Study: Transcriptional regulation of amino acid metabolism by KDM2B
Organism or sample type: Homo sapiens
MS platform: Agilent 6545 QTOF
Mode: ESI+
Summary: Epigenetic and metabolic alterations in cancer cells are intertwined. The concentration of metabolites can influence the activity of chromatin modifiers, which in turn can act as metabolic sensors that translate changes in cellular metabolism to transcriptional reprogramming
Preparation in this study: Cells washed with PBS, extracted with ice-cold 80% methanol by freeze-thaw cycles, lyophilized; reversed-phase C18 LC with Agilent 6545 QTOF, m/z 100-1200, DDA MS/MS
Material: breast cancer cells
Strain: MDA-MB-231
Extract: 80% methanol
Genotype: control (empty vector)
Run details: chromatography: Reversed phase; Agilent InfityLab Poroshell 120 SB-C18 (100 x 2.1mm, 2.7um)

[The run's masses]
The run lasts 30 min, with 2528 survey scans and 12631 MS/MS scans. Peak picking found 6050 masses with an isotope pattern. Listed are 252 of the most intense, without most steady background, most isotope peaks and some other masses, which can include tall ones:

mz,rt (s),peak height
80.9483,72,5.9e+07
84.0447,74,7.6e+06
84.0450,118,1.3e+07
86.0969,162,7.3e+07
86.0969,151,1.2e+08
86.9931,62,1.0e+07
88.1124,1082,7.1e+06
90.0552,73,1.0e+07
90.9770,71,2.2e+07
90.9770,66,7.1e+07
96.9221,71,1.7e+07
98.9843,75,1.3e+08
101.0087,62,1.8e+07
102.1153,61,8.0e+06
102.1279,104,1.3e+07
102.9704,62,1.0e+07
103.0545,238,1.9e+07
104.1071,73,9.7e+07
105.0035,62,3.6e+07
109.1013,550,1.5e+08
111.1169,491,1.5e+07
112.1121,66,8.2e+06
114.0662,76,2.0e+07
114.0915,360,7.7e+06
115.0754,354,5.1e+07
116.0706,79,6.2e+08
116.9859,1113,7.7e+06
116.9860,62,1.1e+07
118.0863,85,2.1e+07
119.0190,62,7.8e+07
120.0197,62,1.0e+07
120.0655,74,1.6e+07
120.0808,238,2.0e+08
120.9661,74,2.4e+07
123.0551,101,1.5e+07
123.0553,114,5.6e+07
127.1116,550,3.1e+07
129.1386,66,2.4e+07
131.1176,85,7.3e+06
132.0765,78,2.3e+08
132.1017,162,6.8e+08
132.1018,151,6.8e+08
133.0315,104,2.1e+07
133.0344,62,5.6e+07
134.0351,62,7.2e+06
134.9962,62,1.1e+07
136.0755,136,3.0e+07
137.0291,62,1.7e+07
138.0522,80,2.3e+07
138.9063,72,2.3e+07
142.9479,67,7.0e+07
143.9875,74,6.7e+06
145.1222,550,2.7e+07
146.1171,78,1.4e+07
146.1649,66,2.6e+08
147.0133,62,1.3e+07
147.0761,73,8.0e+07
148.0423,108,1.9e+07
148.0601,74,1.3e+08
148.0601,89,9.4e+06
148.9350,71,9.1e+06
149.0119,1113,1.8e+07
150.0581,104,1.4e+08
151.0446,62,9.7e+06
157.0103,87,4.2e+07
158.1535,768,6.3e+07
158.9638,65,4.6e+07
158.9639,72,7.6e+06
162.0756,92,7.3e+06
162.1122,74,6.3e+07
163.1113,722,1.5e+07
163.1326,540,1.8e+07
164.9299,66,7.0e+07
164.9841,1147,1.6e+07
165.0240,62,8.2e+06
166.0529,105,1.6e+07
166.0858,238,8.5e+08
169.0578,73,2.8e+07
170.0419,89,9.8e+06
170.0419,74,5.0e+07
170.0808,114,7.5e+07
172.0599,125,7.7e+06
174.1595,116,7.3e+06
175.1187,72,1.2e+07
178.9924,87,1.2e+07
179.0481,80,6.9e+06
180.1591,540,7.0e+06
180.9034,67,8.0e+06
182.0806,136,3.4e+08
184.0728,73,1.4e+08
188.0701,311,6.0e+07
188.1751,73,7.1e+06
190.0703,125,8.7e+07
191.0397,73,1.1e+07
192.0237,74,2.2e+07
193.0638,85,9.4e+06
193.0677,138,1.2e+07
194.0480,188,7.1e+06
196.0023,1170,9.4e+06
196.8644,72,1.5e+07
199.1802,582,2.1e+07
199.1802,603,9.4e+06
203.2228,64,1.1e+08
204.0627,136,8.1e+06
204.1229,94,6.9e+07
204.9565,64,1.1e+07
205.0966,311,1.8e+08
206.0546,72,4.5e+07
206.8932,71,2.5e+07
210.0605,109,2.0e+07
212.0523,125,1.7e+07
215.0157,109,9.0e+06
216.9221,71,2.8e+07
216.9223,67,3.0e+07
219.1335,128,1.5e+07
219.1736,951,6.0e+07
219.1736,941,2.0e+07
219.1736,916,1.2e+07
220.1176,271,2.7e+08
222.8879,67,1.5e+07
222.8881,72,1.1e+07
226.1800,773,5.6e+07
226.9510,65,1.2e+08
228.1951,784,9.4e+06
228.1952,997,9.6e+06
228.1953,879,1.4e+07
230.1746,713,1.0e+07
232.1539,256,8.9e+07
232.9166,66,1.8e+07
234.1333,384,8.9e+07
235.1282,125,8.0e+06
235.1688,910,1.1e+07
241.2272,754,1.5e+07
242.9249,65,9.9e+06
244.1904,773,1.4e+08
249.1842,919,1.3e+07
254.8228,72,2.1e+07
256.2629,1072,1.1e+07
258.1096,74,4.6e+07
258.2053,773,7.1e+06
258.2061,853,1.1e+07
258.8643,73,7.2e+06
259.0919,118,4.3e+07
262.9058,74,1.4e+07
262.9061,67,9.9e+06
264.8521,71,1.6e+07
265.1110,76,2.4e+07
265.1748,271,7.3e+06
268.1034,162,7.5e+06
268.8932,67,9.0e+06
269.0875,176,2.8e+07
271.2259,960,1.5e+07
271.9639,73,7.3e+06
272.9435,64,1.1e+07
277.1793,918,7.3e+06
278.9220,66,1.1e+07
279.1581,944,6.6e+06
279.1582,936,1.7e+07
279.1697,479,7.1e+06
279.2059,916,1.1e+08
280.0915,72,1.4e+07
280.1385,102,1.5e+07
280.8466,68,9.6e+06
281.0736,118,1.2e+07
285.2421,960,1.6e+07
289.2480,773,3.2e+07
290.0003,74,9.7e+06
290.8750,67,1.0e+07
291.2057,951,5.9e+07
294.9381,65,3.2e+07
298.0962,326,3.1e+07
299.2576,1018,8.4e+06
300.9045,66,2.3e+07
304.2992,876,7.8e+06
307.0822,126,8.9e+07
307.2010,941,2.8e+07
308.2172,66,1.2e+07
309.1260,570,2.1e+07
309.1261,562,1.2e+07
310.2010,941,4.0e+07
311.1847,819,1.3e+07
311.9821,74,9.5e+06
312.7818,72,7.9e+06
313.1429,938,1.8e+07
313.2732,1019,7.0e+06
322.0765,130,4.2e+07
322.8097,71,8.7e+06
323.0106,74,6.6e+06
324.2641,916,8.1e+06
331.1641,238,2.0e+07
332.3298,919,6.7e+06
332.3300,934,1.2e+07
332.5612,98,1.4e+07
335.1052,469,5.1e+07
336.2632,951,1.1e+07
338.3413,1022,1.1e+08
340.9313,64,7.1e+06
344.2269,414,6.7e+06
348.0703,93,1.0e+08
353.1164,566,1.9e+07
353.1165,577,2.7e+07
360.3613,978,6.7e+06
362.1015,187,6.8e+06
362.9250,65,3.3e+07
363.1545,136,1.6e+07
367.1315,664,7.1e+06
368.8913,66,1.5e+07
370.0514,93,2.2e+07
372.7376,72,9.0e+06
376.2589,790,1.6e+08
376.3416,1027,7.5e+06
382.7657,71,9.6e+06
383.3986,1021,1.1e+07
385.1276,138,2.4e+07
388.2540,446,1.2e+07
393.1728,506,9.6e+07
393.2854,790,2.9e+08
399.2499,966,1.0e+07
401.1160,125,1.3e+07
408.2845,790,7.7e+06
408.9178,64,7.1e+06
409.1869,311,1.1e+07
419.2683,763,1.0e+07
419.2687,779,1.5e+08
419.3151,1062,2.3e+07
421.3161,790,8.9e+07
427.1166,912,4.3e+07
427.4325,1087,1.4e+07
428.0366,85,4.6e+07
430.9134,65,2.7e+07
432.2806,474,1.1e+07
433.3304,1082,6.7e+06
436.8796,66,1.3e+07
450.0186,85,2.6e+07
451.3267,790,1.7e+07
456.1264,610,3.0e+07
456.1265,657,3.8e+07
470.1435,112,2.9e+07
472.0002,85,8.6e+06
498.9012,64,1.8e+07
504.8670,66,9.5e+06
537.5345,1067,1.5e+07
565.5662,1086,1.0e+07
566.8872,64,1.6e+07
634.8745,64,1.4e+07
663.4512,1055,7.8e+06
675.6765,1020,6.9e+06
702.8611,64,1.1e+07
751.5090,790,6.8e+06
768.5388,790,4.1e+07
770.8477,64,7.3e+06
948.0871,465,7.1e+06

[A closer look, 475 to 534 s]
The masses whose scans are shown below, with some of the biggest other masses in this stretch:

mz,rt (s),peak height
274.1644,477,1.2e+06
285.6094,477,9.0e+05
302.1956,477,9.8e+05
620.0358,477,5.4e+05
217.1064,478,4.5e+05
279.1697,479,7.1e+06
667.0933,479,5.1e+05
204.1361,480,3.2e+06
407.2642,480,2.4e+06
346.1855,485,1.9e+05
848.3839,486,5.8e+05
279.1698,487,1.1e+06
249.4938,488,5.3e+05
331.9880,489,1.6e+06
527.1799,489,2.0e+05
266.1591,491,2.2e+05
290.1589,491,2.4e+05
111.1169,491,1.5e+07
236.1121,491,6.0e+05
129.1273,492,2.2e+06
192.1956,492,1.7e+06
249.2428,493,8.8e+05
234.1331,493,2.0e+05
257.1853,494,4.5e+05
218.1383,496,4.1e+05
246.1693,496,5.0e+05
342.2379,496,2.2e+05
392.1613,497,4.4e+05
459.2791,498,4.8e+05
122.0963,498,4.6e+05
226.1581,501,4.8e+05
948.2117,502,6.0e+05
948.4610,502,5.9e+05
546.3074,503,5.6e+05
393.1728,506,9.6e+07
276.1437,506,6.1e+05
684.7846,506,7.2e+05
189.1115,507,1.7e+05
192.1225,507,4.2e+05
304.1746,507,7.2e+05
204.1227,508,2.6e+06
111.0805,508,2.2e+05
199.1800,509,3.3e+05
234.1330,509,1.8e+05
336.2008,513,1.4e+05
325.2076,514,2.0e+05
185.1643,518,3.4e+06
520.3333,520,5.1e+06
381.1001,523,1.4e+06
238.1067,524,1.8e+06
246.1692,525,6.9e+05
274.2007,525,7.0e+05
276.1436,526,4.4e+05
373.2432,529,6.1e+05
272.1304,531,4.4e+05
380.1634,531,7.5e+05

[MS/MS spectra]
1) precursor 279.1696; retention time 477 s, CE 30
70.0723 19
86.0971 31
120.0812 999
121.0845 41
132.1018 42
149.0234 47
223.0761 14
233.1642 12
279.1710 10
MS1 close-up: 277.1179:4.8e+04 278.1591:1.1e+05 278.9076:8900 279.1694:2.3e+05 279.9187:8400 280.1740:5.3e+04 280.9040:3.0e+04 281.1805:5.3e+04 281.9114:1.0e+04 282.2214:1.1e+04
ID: C15H22N2O3, seen as [M+H]+. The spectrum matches H-Phe-Leu-OH, CC(C)CC(NC(=O)C(N)Cc1ccccc1)C(=O)O (MSI level 2). Ambiguous: Phenylalanylisoleucine (CCC(C)C(NC(=O)C(N)Cc1ccccc1)C(=O)O) fits too.
Peak assignments:
- 86.0971: C5H12N+
- 120.0812: C8H10N+
- 132.1018: C6H14NO2+
- 279.1710: C15H23N2O3+ precursor

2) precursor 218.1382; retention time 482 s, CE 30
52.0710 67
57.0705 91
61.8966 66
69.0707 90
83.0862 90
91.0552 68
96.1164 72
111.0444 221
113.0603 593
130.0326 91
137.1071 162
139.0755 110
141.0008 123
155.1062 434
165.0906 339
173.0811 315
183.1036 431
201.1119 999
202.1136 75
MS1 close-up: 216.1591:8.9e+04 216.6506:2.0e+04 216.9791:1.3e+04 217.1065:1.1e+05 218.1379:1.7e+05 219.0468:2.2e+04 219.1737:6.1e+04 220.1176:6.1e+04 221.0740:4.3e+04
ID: C10H20NO4+; most likely C10H16O4 as [M+NH4]+. No structure assigned. Confidence 0.96.
Peak assignments:
- 57.0705: C4H9+
- 69.0707: C5H9+
- 83.0862: C6H11+
- 91.0552: C7H7+
- 111.0444: C6H7O2+
- 113.0603: C6H9O2+
- 139.0755: C8H11O2+
- 155.1062: C9H15O2+ (loss of CH5NO2)
- 165.0906: C10H13O2+ (loss of 2 H2O + NH3)
- 173.0811: C8H13O4+ (loss of C2H7N)
- 201.1119: C10H17O4+ (loss of NH3)
Ranked candidates for C10H16O4 [M+NH4]+:
- 36% Camphoric acid, CC1(C(=O)O)CCC(C(=O)O)C1(C)C
- 5% 5,7-dioxodecanoic acid, CCCC(=O)CC(=O)CCCC(=O)O
- 3% 2-[1-(carboxymethyl)cyclohexyl]acetic acid, O=C(O)CC1(CC(=O)O)CCCCC1
- 56% not listed

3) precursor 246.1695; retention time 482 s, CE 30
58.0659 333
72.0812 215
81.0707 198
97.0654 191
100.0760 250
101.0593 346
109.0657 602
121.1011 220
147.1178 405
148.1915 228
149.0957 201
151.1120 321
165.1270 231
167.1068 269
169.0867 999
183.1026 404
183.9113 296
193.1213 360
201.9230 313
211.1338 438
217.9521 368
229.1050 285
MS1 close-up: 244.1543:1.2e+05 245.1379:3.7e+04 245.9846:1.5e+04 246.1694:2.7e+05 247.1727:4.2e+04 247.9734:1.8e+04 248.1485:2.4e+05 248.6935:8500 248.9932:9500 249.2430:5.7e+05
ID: The ion is C12H24NO4+. Confidence 0.99.
Peak assignments:
- 81.0707: C6H9+
- 97.0654: C6H9O+
- 101.0593: C5H9O2+
- 109.0657: C7H9O+
- 121.1011: C9H13+
- 147.1178: C11H15+
- 149.0957: C10H13O+
- 151.1120: C10H15O+
- 165.1270: C11H17O+
- 167.1068: C10H15O2+
- 169.0867: C9H13O3+
- 183.1026: C10H15O3+
- 211.1338: C12H19O3+ (loss of H2O + NH3)

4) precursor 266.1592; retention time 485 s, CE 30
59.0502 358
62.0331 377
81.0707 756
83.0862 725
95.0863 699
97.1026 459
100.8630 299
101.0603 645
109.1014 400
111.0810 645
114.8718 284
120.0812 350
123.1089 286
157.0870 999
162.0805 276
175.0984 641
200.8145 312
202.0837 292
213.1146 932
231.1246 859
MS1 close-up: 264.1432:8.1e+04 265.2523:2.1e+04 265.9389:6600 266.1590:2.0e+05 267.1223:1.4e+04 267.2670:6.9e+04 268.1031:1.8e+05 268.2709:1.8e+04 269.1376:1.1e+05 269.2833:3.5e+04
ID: The ion is C11H24NO6+. Confidence 1.00. Likely class: Hydroxy acids and derivatives.
Peak assignments:
- 59.0502: C3H7O+
- 81.0707: C6H9+
- 83.0862: C6H11+
- 95.0863: C7H11+
- 101.0603: C5H9O2+
- 109.1014: C8H13+
- 111.0810: C7H11O+
- 157.0870: C8H13O3+

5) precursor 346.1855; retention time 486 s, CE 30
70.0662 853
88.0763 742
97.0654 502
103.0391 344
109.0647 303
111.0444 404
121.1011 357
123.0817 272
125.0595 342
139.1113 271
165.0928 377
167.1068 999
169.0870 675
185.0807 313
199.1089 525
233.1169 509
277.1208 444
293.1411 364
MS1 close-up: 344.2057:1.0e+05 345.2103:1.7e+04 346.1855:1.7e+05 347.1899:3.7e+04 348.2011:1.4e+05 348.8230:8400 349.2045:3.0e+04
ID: The ion is C16H28NO7+. Confidence 0.94.
Peak assignments:
- 97.0654: C6H9O+
- 103.0391: C4H7O3+
- 109.0647: C7H9O+
- 111.0444: C6H7O2+
- 121.1011: C9H13+
- 123.0817: C8H11O+
- 125.0595: C7H9O2+
- 139.1113: C9H15O+
- 167.1068: C10H15O2+
- 169.0870: C9H13O3+
- 185.0807: C9H13O4+

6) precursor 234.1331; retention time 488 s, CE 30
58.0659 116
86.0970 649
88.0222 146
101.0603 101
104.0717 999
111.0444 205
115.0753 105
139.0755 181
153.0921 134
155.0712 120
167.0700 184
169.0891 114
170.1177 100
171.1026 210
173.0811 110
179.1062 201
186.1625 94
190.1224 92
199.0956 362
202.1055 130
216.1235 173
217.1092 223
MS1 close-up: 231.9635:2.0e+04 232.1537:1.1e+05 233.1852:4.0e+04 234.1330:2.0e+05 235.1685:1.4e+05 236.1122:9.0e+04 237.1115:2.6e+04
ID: The ion is C10H20NO5+. Confidence 1.00.
Peak assignments:
- 101.0603: C5H9O2+
- 111.0444: C6H7O2+
- 115.0753: C6H11O2+
- 139.0755: C8H11O2+
- 153.0921: C9H13O2+
- 155.0712: C8H11O3+
- 167.0700: C9H11O3+
- 170.1177: C9H16NO2+ (loss of CH2O2 + H2O)
- 171.1026: C9H15O3+ (loss of CH5NO2)
- 173.0811: C8H13O4+ (loss of C2H7NO)
- 216.1235: C10H18NO4+ (loss of H2O)

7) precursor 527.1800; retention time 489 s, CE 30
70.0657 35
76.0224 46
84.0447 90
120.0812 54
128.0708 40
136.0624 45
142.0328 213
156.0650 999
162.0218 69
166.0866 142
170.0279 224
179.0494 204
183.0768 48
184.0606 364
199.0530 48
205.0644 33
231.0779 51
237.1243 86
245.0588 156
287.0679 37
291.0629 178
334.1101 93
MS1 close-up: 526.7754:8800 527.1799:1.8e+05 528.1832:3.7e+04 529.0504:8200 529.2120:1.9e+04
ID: Fragments with one fitting formula: 120.0812 C8H10N+, 84.0447 C4H6NO+.

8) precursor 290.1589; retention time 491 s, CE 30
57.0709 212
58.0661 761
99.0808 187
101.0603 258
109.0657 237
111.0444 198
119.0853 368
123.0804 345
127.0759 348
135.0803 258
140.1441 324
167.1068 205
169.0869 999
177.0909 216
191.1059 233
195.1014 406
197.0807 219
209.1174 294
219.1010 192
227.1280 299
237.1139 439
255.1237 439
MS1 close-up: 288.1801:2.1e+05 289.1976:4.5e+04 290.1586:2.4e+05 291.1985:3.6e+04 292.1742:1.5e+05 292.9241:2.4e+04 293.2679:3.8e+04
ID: The ion is C13H24NO6+. Confidence 0.99.
Peak assignments:
- 57.0709: C4H9+
- 99.0808: C6H11O+
- 101.0603: C5H9O2+
- 109.0657: C7H9O+
- 111.0444: C6H7O2+
- 119.0853: C9H11+
- 123.0804: C8H11O+
- 127.0759: C7H11O2+
- 135.0803: C9H11O+
- 167.1068: C10H15O2+
- 169.0869: C9H13O3+
- 177.0909: C11H13O2+
- 195.1014: C11H15O3+
- 197.0807: C10H13O4+
- 209.1174: C12H17O3+
- 227.1280: C12H19O4+ (loss of CH5NO2)
- 237.1139: C13H17O4+ (loss of 2 H2O + NH3)
- 255.1237: C13H19O5+ (loss of H2O + NH3)

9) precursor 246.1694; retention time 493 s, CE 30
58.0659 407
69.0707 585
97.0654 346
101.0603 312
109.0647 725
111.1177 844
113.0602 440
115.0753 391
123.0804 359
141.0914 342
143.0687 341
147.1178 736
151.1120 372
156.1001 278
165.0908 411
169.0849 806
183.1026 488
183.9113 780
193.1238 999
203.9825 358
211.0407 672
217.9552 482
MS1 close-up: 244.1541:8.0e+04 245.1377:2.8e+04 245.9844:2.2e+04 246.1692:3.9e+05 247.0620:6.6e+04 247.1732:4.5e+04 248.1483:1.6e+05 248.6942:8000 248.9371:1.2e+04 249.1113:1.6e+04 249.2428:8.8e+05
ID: The ion is C12H24NO4+. Confidence 0.97.
Peak assignments:
- 69.0707: C5H9+
- 97.0654: C6H9O+
- 101.0603: C5H9O2+
- 109.0647: C7H9O+
- 111.1177: C8H15+
- 113.0602: C6H9O2+
- 115.0753: C6H11O2+
- 123.0804: C8H11O+
- 141.0914: C8H13O2+
- 147.1178: C11H15+
- 151.1120: C10H15O+
- 165.0908: C10H13O2+
- 183.1026: C10H15O3+
- 193.1238: C12H17O2+ (loss of 2 H2O + NH3)

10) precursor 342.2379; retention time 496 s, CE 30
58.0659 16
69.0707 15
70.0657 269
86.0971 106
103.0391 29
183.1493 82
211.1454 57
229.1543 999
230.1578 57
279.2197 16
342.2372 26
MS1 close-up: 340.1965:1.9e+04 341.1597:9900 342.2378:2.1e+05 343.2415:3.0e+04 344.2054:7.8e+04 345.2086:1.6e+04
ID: Neutral formula C17H31N3O4 ([M+H]+); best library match diprotin A, SMILES CCC(C)C(N)C(=O)N1CCCC1C(=O)NC(C(=O)O)C(C)CC. No standard was run, so an isomer is possible. Compound class: Carboxylic acids and derivatives.
Peak assignments:
- 70.0657: C4H8N+
- 86.0971: C5H12N+
- 183.1493: C10H19N2O+
- 211.1454: C11H19N2O2+
- 342.2372: C17H32N3O4+ precursor

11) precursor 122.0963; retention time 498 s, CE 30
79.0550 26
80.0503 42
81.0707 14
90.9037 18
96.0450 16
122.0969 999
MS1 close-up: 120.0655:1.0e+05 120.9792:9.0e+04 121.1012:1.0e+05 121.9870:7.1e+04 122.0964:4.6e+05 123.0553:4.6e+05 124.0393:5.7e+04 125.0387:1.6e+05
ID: The ion is C8H12N+. Confidence 0.95.
Peak assignments:
- 79.0550: C6H7+ (loss of C2H5N)
- 80.0503: C5H6N+ (loss of C3H6)
- 81.0707: C6H9+ (loss of C2H3N)
- 122.0969: C8H12N+ precursor

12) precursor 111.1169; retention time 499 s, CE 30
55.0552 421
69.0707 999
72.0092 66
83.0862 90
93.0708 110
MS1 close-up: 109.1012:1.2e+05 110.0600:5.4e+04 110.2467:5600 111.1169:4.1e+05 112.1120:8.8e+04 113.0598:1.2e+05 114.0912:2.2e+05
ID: The ion is C8H15+. Confidence 1.00.
Peak assignments:
- 55.0552: C4H7+ (loss of C4H8)
- 69.0707: C5H9+ (loss of C3H6)
- 83.0862: C6H11+ (loss of C2H4)

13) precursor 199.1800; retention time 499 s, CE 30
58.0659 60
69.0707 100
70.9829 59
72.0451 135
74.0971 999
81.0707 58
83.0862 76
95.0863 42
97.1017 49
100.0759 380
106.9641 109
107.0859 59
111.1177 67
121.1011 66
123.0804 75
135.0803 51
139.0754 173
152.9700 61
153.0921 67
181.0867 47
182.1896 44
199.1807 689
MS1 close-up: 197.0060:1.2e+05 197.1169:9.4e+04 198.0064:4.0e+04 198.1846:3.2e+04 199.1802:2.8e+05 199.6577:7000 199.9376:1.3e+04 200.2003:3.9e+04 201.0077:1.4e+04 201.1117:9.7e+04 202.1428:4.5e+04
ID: C11H23N2O+; most likely C11H22N2O as [M+H]+. No structure assigned. Confidence 0.92. Likely class: Organic carbonic acids and derivatives.
Peak assignments:
- 58.0659: C3H8N+
- 69.0707: C5H9+
- 72.0451: C3H6NO+
- 74.0971: C4H12N+
- 81.0707: C6H9+
- 83.0862: C6H11+
- 95.0863: C7H11+
- 97.1017: C7H13+
- 100.0759: C5H10NO+ (loss of C6H13N)
- 107.0859: C8H11+
- 111.1177: C8H15+ (loss of C3H8N2O)
- 121.1011: C9H13+
- 199.1807: C11H23N2O+ precursor
Ranked candidates for C11H22N2O [M+H]+:
- 16% 3-cyclohexyl-1,1-diethylurea, CCN(CC)C(=O)NC1CCCCC1
- 84% not listed

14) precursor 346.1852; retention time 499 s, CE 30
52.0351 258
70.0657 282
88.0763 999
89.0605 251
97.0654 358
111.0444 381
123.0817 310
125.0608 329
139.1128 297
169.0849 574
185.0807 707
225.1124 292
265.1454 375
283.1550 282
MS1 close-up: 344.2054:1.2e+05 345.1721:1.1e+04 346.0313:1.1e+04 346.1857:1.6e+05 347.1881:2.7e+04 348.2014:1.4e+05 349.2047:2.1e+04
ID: The ion is C16H28NO7+. Confidence 0.98.
Peak assignments:
- 89.0605: C4H9O2+
- 97.0654: C6H9O+
- 111.0444: C6H7O2+
- 123.0817: C8H11O+
- 125.0608: C7H9O2+
- 139.1128: C9H15O+
- 185.0807: C9H13O4+
- 225.1124: C12H17O4+
- 283.1550: C15H23O5+ (loss of CH5NO2)

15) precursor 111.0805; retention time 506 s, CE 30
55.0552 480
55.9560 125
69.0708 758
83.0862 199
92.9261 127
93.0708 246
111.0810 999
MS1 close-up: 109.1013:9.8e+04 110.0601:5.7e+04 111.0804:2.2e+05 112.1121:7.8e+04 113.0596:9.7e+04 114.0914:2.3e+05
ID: The ion is C7H11O+. May be an in-source fragment. Confidence 1.00.
Peak assignments:
- 55.0552: C4H7+ (loss of C3H4O)
- 69.0708: C5H9+ (loss of C2H2O)
- 83.0862: C6H11+ (loss of CO)
- 93.0708: C7H9+ (loss of H2O)
- 111.0810: C7H11O+ precursor

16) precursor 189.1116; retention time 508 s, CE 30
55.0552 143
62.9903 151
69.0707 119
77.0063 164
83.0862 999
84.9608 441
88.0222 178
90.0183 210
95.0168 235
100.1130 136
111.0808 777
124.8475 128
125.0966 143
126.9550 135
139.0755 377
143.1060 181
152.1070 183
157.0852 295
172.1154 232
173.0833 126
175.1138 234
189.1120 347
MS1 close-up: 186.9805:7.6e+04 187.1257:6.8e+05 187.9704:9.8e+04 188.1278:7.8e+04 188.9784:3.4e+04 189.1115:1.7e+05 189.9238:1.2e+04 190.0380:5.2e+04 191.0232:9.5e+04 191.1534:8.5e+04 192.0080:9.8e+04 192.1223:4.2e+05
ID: Neutral losses: CH2O2 to 143.1060, CH2O2 + H2O to 125.0966. Fragments with one fitting formula: 125.0966 C8H13O+, 111.0808 C7H11O+, 83.0862 C6H11+, 69.0707 C5H9+.

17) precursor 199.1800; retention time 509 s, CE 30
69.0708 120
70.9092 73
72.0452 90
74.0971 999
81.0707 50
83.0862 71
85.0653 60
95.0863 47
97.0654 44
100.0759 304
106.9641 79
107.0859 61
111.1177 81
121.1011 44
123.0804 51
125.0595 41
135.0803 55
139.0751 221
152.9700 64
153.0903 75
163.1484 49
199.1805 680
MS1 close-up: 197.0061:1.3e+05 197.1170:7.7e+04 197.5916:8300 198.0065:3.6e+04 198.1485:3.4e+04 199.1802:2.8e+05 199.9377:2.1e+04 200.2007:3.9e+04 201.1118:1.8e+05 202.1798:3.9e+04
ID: C11H23N2O+; most likely C11H22N2O as [M+H]+. No structure assigned. Confidence 0.90. Likely class: Organic carbonic acids and derivatives.
Peak assignments:
- 69.0708: C5H9+
- 72.0452: C3H6NO+
- 74.0971: C4H12N+
- 81.0707: C6H9+
- 83.0862: C6H11+
- 85.0653: C5H9O+
- 95.0863: C7H11+
- 97.0654: C6H9O+
- 100.0759: C5H10NO+ (loss of C6H13N)
- 107.0859: C8H11+
- 111.1177: C8H15+ (loss of C3H8N2O)
- 121.1011: C9H13+
- 199.1805: C11H23N2O+ precursor
Ranked candidates for C11H22N2O [M+H]+:
- 42% 3-cyclohexyl-1,1-diethylurea, CCN(CC)C(=O)NC1CCCCC1
- 6% 3-(cyclopentylmethyl)-1,1-diethylurea, CCN(CC)C(=O)NCC1CCCC1
- 52% not listed

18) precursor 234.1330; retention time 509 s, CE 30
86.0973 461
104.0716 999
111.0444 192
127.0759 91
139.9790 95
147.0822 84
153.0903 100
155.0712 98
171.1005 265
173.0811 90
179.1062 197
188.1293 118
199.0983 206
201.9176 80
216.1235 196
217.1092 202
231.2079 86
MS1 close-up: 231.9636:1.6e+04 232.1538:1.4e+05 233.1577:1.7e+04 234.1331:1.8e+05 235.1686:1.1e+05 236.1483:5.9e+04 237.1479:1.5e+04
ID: The ion is C10H20NO5+. Confidence 1.00.
Peak assignments:
- 111.0444: C6H7O2+
- 127.0759: C7H11O2+
- 155.0712: C8H11O3+
- 173.0811: C8H13O4+ (loss of C2H7NO)
- 188.1293: C9H18NO3+ (loss of CH2O2)
- 216.1235: C10H18NO4+ (loss of H2O)

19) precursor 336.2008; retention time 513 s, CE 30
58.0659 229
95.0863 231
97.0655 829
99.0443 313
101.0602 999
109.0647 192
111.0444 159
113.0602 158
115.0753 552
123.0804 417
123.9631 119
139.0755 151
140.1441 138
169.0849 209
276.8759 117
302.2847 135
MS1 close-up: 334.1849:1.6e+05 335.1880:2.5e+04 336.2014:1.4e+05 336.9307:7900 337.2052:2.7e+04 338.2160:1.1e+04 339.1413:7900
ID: The ion is C15H30NO7+. Confidence 0.95.
Peak assignments:
- 95.0863: C7H11+
- 97.0655: C6H9O+
- 99.0443: C5H7O2+
- 101.0602: C5H9O2+
- 109.0647: C7H9O+
- 111.0444: C6H7O2+
- 113.0602: C6H9O2+
- 115.0753: C6H11O2+
- 123.0804: C8H11O+
- 139.0755: C8H11O2+

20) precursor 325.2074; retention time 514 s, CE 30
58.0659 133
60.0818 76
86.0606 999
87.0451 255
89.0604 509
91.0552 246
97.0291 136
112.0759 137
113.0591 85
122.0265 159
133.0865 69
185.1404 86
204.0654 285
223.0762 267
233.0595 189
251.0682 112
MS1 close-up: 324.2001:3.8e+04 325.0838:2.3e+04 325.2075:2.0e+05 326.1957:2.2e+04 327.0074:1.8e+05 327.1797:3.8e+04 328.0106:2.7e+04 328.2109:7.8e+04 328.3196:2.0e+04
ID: Fragments with one fitting formula: 112.0759 C6H10NO+, 97.0291 C5H5O2+, 89.0604 C4H9O2+, 86.0606 C4H8NO+. Possible markers: 89.0604 (polyethylene glycol unit).

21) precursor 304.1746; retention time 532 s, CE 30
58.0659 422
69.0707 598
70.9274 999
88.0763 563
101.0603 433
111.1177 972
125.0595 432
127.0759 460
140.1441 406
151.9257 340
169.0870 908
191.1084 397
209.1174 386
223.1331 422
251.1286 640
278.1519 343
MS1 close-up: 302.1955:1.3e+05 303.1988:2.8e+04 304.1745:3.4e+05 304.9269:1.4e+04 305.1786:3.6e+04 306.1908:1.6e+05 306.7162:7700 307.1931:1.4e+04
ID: Ion formula probably C14H26NO6+. This scan alone may not settle the call. Confidence 0.85.
Peak assignments:
- 58.0659: C3H8N+
- 69.0707: C5H9+
- 88.0763: C4H10NO+
- 101.0603: C5H9O2+
- 111.1177: C8H15+
- 125.0595: C7H9O2+
- 127.0759: C7H11O2+
- 140.1441: C9H18N+
- 169.0870: C9H13O3+
- 209.1174: C12H17O3+
- 223.1331: C13H19O3+
- 251.1286: C14H19O4+ (loss of 2 H2O + NH3)

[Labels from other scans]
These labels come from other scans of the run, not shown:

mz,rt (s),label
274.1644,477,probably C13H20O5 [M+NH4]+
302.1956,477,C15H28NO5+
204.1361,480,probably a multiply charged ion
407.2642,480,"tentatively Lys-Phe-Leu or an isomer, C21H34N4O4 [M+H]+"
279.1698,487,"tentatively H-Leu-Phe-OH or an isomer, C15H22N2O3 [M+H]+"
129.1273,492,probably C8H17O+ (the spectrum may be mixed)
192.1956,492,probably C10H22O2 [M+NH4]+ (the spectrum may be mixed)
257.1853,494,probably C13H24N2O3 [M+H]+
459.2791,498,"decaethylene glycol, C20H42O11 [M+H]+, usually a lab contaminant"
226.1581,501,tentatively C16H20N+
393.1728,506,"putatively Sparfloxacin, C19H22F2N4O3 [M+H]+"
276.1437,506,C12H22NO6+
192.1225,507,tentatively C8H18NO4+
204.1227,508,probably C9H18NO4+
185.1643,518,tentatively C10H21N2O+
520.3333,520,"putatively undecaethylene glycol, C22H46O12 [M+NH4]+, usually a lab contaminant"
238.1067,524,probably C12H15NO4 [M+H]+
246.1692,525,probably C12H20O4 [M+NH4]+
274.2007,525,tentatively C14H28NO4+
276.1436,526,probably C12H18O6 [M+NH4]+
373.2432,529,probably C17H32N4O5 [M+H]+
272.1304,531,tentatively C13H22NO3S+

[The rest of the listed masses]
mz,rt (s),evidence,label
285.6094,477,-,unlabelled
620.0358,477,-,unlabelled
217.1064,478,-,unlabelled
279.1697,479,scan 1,"putatively H-Phe-Leu-OH or an isomer, C15H22N2O3 [M+H]+"
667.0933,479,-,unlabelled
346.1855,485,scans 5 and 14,C16H28NO7+
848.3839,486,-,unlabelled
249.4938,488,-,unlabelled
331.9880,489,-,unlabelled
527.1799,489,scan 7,unlabelled
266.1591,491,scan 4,C11H24NO6+
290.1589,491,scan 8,C13H24NO6+
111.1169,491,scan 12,C8H15+
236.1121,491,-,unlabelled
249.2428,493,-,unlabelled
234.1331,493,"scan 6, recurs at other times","C10H20NO5+ (perhaps background, or a peak's tail)"
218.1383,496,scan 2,probably C10H16O4 [M+NH4]+
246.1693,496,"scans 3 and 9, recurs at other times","C12H24NO4+ (perhaps background, or a peak's tail)"
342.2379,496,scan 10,"putatively diprotin A or an isomer, C17H31N3O4 [M+H]+"
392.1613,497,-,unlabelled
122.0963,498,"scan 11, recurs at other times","C8H12N+ (perhaps background, or a peak's tail)"
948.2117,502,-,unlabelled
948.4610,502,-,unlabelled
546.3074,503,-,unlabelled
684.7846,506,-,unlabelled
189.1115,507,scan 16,unlabelled
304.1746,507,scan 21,tentatively C14H26NO6+
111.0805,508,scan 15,C7H11O+
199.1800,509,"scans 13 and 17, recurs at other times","probably C11H22N2O [M+H]+ (perhaps background, or a peak's tail)"
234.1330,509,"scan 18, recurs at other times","C10H20NO5+ (perhaps background, or a peak's tail)"
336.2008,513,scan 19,C15H30NO7+
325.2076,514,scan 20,unlabelled
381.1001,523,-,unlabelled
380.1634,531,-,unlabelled